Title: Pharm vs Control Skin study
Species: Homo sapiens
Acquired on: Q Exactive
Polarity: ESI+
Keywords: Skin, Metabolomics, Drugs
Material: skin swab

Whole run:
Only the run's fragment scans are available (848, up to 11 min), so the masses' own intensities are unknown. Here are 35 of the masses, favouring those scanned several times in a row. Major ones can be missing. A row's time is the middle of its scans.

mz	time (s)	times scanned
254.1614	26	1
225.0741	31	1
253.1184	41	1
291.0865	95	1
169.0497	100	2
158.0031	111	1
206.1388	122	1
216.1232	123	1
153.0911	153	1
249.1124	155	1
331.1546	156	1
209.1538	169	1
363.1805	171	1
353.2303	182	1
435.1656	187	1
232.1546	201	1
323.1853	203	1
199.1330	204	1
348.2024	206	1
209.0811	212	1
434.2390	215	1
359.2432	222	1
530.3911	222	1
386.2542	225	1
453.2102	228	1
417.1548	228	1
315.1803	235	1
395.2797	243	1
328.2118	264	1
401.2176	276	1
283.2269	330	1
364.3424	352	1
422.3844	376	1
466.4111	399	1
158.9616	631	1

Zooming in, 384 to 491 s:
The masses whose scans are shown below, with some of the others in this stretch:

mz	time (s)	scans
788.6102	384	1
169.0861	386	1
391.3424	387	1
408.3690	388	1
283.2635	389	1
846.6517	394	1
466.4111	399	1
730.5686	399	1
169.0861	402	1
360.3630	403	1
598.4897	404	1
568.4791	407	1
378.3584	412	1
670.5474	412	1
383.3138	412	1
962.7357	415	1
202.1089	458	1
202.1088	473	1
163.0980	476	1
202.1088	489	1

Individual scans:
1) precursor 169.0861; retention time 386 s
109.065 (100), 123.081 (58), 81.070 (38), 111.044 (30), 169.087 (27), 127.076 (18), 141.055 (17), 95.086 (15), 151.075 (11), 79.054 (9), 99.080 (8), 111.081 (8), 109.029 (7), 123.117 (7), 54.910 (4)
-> Ion C9H13O3+, likely [M+H]+ of C9H12O3; structure open. (p = 0.79).
Ranked candidates for C9H12O3 [M+H]+:
- 3-methyl-2-(3-oxobutyl)-2H-furan-5-one, CC(=O)CCC1OC(=O)C=C1C (0.24)
- CC(=O)CCC1=C(C)COC1=O (in silico) (0.08)
- 3,5-dimethyl-5-(2-oxopropyl)furan-2-one, CC(=O)CC1(C)C=C(C)C(=O)O1 (0.05)
- 2-(3-oxobutyl)cyclopentane-1,3-dione, CC(=O)CCC1C(=O)CCC1=O (0.03)
- other (0.60)
Peaks:
- 169.087 C9H13O3+ precursor
- 151.075 C9H11O2+ (loss of H2O)
- 141.055 C7H9O3+ (loss of C2H4)
- 127.076 C7H11O2+ (loss of C2H2O)
- 123.081 C8H11O+ (loss of CH2O2)
- 111.081 C7H11O+ (loss of C2H2O2)
- 111.044 C6H7O2+ (loss of C3H6O)
- 109.065 C7H9O+ (loss of C2H4O2)
- 109.029 C6H5O2+ (loss of C3H8O)
- 99.080 C6H11O+ (loss of C3H2O2)
- 95.086 C7H11+ (loss of C2H2O3)
- 81.070 C6H9+ (loss of C3H4O3)
- 79.054 C6H7+ (loss of C3H6O3)

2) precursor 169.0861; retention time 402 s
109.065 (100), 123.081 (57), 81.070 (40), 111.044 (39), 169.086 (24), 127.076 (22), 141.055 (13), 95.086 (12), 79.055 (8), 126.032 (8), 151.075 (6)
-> Ion C9H13O3+, likely [M+H]+ of C9H12O3; structure open. (p = 0.80).
Ranked candidates for C9H12O3 [M+H]+:
- 3-methyl-2-(3-oxobutyl)-2H-furan-5-one, CC(=O)CCC1OC(=O)C=C1C (0.24)
- CC(=O)CCC1=C(C)COC1=O (in silico) (0.08)
- 3,5-dimethyl-5-(2-oxopropyl)furan-2-one, CC(=O)CC1(C)C=C(C)C(=O)O1 (0.05)
- 2-(3-oxobutyl)cyclopentane-1,3-dione, CC(=O)CCC1C(=O)CCC1=O (0.03)
- other (0.60)
Peaks:
- 169.086 C9H13O3+ precursor
- 151.075 C9H11O2+ (loss of H2O)
- 141.055 C7H9O3+ (loss of C2H4)
- 127.076 C7H11O2+ (loss of C2H2O)
- 123.081 C8H11O+ (loss of CH2O2)
- 111.044 C6H7O2+ (loss of C3H6O)
- 109.065 C7H9O+ (loss of C2H4O2)
- 95.086 C7H11+ (loss of C2H2O3)
- 81.070 C6H9+ (loss of C3H4O3)
- 79.055 C6H7+ (loss of C3H6O3)

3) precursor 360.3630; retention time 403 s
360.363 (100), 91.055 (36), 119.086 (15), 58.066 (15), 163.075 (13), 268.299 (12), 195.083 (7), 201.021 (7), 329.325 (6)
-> Ion C25H46N+, likely [M]+ of C25H46N; structure open. (p = 0.92). Class: Benzene and substituted derivatives.
Ranked candidates for C25H46N [M]+:
- (4-ethylphenyl)methyl-dimethyl-tetradecylazanium, CCCCCCCCCCCCCC[N+](C)(C)Cc1ccc(CC)cc1 (0.49)
- Cetalkonium, CCCCCCCCCCCCCCCC[N+](C)(C)Cc1ccccc1 (0.13)
- other (0.38)
Peaks:
- 360.363 C25H46N+ precursor
- 268.299 C18H38N+ (loss of C7H8)
- 119.086 C9H11+
- 91.055 C7H7+
- 58.066 C3H8N+

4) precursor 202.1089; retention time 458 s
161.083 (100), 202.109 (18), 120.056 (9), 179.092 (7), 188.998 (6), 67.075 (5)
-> The ion is C10H12N5+. (p = 1.00).
Peaks:
- 202.109 C10H12N5+ precursor
- 161.083 C8H9N4+ (loss of C2H3N)
- 120.056 C6H6N3+ (loss of C4H6N2)

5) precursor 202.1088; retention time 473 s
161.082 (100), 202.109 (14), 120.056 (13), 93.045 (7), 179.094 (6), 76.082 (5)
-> The ion is C10H12N5+. (p = 1.00).
Peaks:
- 202.109 C10H12N5+ precursor
- 161.082 C8H9N4+ (loss of C2H3N)
- 120.056 C6H6N3+ (loss of C4H6N2)
- 93.045 C5H5N2+

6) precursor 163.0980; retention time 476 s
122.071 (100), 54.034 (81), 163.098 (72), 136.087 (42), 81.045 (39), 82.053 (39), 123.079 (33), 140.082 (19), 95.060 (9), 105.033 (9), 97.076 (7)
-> The ion is C8H11N4+. (p = 1.00).
Peaks:
- 163.098 C8H11N4+ precursor
- 136.087 C7H10N3+ (loss of HCN)
- 123.079 C6H9N3+•
- 122.071 C6H8N3+ (loss of C2H3N)
- 97.076 C5H9N2+ (loss of C3H2N2)
- 95.060 C5H7N2+ (loss of C3H4N2)
- 81.045 C4H5N2+ (loss of C4H6N2)
- 54.034 C3H4N+

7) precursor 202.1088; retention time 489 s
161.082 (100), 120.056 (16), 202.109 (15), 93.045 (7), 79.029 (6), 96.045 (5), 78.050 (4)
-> The ion is C10H12N5+. (p = 1.00).
Peaks:
- 202.109 C10H12N5+ precursor
- 161.082 C8H9N4+ (loss of C2H3N)
- 120.056 C6H6N3+ (loss of C4H6N2)
- 93.045 C5H5N2+
- 79.029 C4H3N2+

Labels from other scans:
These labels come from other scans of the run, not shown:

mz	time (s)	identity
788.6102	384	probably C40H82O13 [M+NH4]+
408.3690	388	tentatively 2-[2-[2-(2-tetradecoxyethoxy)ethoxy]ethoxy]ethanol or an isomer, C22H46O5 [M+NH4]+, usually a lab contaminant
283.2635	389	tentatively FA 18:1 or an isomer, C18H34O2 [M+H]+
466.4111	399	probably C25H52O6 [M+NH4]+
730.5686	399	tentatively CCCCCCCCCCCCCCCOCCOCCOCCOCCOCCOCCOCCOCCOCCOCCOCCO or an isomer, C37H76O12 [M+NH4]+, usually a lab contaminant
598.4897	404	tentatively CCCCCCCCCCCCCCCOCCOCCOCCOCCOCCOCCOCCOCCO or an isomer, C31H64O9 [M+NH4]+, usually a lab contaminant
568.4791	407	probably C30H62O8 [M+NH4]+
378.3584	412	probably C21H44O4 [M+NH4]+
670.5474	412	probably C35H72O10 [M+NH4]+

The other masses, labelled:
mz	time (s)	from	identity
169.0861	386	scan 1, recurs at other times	probably C9H12O3 [M+H]+ (perhaps background, or a peak's tail)
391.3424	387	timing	probably [M+H]+ of the molecule that gives 408.3690 (C22H46O5), usually a lab contaminant
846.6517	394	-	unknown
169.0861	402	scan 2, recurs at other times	probably C9H12O3 [M+H]+ (perhaps background, or a peak's tail)
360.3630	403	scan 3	probably C25H46N [M]+
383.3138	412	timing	probably [M+Na]+ of the molecule that gives 378.3584 (C21H44O4)
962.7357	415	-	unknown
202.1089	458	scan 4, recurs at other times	C10H12N5+ (perhaps background, or a peak's tail)
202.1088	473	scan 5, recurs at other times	C10H12N5+ (perhaps background, or a peak's tail)
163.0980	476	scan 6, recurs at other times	C8H11N4+ (perhaps background, or a peak's tail)
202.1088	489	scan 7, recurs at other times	C10H12N5+ (perhaps background, or a peak's tail)

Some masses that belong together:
- At 388 s, 2 masses probably come from one molecule, tentatively 2-[2-[2-(2-tetradecoxyethoxy)ethoxy]ethoxy]ethanol or an isomer (C22H46O5), usually a lab contaminant: 408.3690 [M+NH4]+ and 391.3424 [M+H]+.
- At 412 s, 2 masses probably come from one molecule, C21H44O4: 378.3584 [M+NH4]+ and 383.3138 [M+Na]+.